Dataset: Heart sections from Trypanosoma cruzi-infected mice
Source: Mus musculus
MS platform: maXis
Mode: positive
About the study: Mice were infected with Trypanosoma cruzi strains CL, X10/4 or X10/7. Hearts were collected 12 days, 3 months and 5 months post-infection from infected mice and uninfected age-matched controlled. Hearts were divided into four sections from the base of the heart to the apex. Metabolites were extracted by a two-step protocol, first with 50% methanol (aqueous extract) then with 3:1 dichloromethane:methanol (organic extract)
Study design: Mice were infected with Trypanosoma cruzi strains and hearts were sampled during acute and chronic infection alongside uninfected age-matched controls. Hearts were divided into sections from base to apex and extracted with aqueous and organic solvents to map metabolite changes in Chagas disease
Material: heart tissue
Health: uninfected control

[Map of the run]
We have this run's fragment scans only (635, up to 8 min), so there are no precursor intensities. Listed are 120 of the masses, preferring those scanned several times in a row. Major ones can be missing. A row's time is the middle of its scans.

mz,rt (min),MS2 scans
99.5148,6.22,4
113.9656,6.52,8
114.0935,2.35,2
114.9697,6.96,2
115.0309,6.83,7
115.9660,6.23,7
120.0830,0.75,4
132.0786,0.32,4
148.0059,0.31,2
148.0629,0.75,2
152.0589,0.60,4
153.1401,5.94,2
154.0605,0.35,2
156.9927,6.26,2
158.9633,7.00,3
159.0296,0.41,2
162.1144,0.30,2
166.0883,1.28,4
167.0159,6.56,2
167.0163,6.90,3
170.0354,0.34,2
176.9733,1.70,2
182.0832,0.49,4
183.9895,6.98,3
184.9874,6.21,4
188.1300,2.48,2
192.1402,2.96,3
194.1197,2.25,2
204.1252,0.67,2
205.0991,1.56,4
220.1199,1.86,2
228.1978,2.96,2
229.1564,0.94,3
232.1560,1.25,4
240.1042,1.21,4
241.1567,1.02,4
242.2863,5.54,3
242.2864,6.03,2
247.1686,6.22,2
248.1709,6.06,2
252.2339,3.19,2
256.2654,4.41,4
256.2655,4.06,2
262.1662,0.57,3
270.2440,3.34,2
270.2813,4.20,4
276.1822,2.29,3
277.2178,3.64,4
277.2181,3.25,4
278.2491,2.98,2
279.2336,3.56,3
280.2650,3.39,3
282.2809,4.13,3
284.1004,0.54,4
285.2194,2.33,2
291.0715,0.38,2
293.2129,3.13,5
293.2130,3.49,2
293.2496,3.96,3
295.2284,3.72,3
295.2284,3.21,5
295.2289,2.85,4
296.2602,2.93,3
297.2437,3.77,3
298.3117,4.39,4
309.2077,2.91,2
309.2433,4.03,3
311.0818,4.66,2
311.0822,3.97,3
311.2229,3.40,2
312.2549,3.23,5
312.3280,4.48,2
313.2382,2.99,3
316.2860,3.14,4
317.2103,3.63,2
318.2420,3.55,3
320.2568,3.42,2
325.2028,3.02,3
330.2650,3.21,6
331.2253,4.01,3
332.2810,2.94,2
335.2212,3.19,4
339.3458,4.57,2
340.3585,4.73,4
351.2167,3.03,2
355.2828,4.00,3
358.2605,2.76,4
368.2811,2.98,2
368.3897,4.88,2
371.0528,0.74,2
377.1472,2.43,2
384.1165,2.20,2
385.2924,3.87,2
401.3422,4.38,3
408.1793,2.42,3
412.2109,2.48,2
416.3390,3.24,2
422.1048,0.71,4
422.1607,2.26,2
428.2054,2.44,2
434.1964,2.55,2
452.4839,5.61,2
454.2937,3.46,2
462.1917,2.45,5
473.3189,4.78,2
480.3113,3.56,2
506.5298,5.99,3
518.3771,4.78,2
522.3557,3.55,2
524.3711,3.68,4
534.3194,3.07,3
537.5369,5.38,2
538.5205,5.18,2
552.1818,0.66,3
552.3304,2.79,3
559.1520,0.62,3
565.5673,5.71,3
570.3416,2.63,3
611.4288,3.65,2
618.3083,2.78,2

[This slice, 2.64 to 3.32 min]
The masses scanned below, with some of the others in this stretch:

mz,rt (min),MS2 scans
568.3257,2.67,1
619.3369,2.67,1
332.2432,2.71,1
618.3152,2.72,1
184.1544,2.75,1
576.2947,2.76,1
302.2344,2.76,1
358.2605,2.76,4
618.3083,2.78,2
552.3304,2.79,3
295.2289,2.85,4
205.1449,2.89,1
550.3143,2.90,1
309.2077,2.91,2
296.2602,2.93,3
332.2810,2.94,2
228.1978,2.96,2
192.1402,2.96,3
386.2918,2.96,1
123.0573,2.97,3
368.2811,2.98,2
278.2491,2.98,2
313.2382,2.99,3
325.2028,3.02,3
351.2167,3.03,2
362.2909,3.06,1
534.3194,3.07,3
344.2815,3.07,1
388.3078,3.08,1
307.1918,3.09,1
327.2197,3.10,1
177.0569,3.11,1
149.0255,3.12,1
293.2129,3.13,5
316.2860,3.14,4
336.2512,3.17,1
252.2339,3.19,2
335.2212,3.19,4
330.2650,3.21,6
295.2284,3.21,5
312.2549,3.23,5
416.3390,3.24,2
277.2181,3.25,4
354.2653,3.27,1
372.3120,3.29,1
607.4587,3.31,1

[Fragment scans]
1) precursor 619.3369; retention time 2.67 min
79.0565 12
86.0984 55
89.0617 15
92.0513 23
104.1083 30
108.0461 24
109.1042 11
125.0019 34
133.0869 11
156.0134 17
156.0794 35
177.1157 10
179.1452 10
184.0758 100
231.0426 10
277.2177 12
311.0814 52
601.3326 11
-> Fragments with one fitting formula: 104.1083 C5H14NO+. Commonly read as 104.1083 (choline), though other structures fit.

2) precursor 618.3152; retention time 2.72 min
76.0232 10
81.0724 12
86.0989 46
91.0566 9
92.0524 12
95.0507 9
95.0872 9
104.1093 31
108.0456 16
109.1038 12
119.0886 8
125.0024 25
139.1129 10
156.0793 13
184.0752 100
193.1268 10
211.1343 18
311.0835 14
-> Fragments with one fitting formula: 95.0872 C7H11+, 95.0507 C6H7O+.

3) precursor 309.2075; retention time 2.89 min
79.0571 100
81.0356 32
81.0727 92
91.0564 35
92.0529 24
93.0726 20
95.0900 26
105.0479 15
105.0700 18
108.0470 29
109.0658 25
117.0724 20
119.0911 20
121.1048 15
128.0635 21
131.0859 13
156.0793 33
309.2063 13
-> Best ion formula, uncertain: C18H29O4+. Much of the strong signal is not assigned to this ion.

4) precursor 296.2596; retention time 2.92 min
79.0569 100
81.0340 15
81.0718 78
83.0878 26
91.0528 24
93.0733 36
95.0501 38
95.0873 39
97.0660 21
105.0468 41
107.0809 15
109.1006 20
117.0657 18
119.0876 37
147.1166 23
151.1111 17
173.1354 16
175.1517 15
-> Ion formula C18H34NO2+; adduct and structure open. This scan alone may not settle the call. Much of the strong signal is not assigned to this ion.

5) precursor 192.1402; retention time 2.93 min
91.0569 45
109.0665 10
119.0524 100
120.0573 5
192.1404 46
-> Best ion formula, uncertain: C12H18NO+. This scan alone may not settle the call. Much of the strong signal is not assigned to this ion.

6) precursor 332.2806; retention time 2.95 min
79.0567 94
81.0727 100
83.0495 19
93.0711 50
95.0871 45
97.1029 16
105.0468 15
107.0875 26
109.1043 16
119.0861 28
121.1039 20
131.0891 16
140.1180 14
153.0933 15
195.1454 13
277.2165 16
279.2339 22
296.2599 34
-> Ion formula C18H38NO4+; adduct and structure open. This scan alone may not settle the call. Much of the strong signal is not assigned to this ion.

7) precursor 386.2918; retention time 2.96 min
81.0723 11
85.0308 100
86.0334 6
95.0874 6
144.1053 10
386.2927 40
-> Best ion formula, uncertain: C21H40NO5+. This scan alone may not settle the call. Much of the strong signal is not assigned to this ion.

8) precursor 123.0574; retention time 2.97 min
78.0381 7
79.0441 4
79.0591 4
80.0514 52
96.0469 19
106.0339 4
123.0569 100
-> Mass differences fit HCN to 96.0469, HNCO to 80.0514.

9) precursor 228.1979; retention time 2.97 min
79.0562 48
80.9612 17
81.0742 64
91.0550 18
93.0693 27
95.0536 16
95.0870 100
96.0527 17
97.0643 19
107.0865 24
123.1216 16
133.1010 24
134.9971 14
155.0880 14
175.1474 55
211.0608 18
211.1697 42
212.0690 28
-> Best ion formula, uncertain: C13H26NO2+.

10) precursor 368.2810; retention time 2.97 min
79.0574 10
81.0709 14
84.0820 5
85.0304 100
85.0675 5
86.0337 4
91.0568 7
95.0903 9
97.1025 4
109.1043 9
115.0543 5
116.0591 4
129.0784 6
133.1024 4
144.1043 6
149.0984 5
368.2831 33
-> Ion formula C21H38NO4+; adduct and structure open. This scan alone may not settle the call. Much of the strong signal is not assigned to this ion.

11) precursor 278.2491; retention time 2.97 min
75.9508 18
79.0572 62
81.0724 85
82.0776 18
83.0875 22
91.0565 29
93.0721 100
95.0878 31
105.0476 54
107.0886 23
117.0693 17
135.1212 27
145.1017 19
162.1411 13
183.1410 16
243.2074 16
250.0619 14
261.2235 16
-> Ion C18H32NO+, likely [M+H]+ of C18H31NO; structure open. Much of the strong signal is not assigned to this ion.

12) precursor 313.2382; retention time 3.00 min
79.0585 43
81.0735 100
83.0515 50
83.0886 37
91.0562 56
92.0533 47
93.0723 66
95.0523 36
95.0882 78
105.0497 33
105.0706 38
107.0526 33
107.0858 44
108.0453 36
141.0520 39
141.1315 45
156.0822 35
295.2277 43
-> Ion formula C18H33O4+; adduct and structure open. Much of the strong signal is not assigned to this ion.

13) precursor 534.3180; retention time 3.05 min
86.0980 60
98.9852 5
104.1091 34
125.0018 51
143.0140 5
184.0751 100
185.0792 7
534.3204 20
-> Probably PC 18:2, C26H48NO8P, as [M+H]+.
Peaks: 534.3204 = C26H49NO8P+ (precursor) | 98.9852 = H4O4P+ | 86.0980 = C5H12N+

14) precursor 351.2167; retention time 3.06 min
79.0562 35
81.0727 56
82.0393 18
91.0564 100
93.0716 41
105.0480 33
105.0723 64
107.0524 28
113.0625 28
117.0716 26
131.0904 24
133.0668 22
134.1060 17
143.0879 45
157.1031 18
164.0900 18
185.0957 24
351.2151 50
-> Ion formula C20H31O5+; adduct and structure open. Much of the strong signal is not assigned to this ion.

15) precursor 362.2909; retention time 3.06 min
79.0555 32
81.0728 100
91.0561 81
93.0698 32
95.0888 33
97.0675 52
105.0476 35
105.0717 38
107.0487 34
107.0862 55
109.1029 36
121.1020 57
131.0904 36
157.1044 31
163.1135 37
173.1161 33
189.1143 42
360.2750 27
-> Best ion formula, uncertain: C19H40NO5+. Another ion of the same compound would help confirm this.

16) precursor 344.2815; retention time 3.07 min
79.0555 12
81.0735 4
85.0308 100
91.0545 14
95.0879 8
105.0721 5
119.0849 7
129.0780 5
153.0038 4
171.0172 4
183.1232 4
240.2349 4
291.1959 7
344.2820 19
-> Best ion formula, uncertain: C19H38NO4+. Much of the strong signal is not assigned to this ion.

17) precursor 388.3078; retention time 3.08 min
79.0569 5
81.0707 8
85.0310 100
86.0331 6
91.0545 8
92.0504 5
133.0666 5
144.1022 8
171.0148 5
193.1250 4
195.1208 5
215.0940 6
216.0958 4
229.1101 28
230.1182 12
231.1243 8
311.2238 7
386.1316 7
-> Ion formula C21H42NO5+; adduct and structure open. This scan alone may not settle the call. Much of the strong signal is not assigned to this ion.

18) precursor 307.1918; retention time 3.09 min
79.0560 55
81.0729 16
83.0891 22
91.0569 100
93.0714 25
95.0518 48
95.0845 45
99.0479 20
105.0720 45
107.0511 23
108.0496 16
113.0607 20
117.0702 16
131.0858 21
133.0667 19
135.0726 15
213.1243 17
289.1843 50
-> Best ion formula, uncertain: C18H27O4+. Much of the strong signal is not assigned to this ion.

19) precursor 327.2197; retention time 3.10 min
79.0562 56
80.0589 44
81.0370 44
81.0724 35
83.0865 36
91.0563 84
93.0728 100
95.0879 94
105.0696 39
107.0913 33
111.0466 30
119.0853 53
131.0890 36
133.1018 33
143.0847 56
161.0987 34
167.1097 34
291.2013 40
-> Best ion formula, uncertain: C18H31O5+. This scan alone may not settle the call. Much of the strong signal is not assigned to this ion.

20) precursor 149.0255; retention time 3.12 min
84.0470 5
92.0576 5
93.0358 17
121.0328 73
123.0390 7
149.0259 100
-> Candidate ion formulas, none certain: C5H9O3S+ 0.30.

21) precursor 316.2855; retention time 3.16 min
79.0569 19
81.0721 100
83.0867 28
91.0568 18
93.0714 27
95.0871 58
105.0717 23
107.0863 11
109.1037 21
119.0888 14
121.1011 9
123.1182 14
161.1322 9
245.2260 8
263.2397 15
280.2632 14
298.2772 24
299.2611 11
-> Ion formula C18H38NO3+; adduct and structure open.
Peaks: 299.2611 = C18H35O3+ (loss of NH3) | 298.2772 = C18H36NO2+ (loss of H2O) | 280.2632 = C18H34NO+ (loss of 2 H2O) | 263.2397 = C18H31O+ (loss of 2 H2O + NH3) | 245.2260 = C18H29+ | 161.1322 = C12H17+ | 123.1182 = C9H15+ | 121.1011 = C9H13+ | 107.0863 = C8H11+ | 95.0871 = C7H11+ | 93.0714 = C7H9+ | 83.0867 = C6H11+

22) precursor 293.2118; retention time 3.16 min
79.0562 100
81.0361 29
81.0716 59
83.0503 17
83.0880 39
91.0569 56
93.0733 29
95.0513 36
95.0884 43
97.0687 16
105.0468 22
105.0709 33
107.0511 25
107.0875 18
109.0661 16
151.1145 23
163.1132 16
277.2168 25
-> Ion formula C18H29O3+; adduct and structure open. This scan alone may not settle the call. Much of the strong signal is not assigned to this ion.

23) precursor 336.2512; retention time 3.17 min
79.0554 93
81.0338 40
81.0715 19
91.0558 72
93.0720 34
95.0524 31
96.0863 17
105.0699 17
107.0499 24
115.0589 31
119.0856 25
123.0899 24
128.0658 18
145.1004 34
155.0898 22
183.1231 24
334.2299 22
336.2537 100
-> Best ion formula, uncertain: C20H34NO3+.
Peaks: 336.2537 = C20H34NO3+ (precursor) | 145.1004 = C11H13+ | 119.0856 = C9H11+ | 107.0499 = C7H7O+ | 105.0699 = C8H9+ | 91.0558 = C7H7+ | 81.0715 = C6H9+ | 81.0338 = C5H5O+ | 79.0554 = C6H7+

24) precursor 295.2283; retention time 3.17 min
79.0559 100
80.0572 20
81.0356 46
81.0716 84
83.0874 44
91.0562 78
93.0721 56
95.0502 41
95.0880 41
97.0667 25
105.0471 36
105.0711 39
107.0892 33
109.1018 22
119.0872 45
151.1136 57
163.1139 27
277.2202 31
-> Ion formula C18H31O3+; adduct and structure open. This scan alone may not settle the call. Much of the strong signal is not assigned to this ion.

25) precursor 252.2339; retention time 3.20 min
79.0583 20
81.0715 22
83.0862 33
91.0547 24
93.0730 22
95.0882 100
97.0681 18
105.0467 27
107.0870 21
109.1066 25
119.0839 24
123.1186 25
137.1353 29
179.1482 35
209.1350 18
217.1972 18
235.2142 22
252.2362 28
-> Ion formula C16H30NO+; adduct and structure open. This scan alone may not settle the call. Much of the strong signal is not assigned to this ion.

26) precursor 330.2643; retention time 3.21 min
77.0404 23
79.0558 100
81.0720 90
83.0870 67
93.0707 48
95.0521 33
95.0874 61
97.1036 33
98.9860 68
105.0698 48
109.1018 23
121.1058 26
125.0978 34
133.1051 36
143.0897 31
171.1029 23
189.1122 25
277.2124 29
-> Ion formula C18H36NO4+; adduct and structure open. This scan alone may not settle the call. Much of the strong signal is not assigned to this ion.

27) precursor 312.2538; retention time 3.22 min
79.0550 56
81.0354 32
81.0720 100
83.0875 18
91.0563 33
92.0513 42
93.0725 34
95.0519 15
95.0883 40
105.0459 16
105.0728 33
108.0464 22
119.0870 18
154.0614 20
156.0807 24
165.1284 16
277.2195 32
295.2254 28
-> Best ion formula, uncertain: C18H34NO3+. Much of the strong signal is not assigned to this ion.

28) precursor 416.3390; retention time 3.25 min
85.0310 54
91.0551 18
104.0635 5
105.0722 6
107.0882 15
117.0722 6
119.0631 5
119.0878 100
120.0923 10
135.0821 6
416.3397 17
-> Best ion formula, uncertain: C23H46NO5+. This scan alone may not settle the call. Much of the strong signal is not assigned to this ion.

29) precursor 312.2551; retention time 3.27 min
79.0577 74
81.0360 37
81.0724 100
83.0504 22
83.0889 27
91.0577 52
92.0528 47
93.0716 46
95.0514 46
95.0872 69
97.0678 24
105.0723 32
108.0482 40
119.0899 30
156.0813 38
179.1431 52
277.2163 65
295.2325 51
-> Ion formula C18H34NO3+; adduct and structure open. This scan alone may not settle the call. Much of the strong signal is not assigned to this ion.

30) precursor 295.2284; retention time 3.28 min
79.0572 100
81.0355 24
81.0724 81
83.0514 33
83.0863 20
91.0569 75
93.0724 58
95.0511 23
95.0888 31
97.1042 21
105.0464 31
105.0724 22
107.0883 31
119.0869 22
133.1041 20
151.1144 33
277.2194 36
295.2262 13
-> Ion formula C18H31O3+; adduct and structure open. This scan alone may not settle the call. Much of the strong signal is not assigned to this ion.

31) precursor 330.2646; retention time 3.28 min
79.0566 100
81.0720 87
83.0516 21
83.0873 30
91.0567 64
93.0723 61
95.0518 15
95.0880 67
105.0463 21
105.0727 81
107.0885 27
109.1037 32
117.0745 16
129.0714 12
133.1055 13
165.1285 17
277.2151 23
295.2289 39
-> Ion formula C18H36NO4+; adduct and structure open. This scan alone may not settle the call. Much of the strong signal is not assigned to this ion.

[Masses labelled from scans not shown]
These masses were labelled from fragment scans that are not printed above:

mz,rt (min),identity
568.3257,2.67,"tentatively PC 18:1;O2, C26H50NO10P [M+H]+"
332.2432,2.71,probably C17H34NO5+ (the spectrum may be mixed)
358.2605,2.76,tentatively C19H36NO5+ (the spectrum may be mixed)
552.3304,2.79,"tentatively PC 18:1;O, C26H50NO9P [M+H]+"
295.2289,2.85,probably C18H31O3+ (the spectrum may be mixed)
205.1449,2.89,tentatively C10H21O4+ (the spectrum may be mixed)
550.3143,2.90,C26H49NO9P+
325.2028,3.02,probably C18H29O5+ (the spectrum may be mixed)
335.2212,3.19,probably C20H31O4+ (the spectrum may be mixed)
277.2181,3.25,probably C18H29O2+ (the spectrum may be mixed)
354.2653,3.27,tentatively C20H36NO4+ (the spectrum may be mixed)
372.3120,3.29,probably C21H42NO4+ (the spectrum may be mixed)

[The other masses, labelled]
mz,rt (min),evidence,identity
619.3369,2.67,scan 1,no label
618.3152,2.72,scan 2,no label
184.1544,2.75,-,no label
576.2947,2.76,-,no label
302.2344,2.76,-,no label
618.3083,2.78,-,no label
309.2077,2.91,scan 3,tentatively C18H29O4+ (the spectrum may be mixed)
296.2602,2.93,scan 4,probably C18H34NO2+ (the spectrum may be mixed)
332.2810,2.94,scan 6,probably C18H38NO4+ (the spectrum may be mixed)
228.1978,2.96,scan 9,tentatively C13H26NO2+
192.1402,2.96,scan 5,tentatively C12H18NO+ (the spectrum may be mixed)
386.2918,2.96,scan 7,tentatively C21H40NO5+ (the spectrum may be mixed)
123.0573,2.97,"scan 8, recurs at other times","no label (perhaps background, or a peak's tail)"
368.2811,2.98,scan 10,probably C21H38NO4+ (the spectrum may be mixed)
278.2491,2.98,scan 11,probably C18H31NO [M+H]+ (the spectrum may be mixed)
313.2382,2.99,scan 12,probably C18H33O4+ (the spectrum may be mixed)
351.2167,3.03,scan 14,probably C20H31O5+ (the spectrum may be mixed)
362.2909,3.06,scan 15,tentatively C19H40NO5+
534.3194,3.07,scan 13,"likely PC 18:2, C26H48NO8P [M+H]+"
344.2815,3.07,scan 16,tentatively C19H38NO4+ (the spectrum may be mixed)
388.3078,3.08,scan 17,probably C21H42NO5+ (the spectrum may be mixed)
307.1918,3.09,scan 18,tentatively C18H27O4+ (the spectrum may be mixed)
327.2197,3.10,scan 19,tentatively C18H31O5+ (the spectrum may be mixed)
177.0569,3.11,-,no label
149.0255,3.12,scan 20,no label
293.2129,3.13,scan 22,probably C18H29O3+ (the spectrum may be mixed)
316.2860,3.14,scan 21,C18H38NO3+
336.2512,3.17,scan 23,tentatively C20H34NO3+
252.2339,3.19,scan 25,probably C16H30NO+ (the spectrum may be mixed)
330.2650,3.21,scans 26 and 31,probably C18H36NO4+ (the spectrum may be mixed)
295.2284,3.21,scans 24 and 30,probably C18H31O3+ (the spectrum may be mixed)
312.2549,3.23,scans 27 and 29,tentatively C18H34NO3+ (the spectrum may be mixed)
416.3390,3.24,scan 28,tentatively C23H46NO5+ (the spectrum may be mixed)
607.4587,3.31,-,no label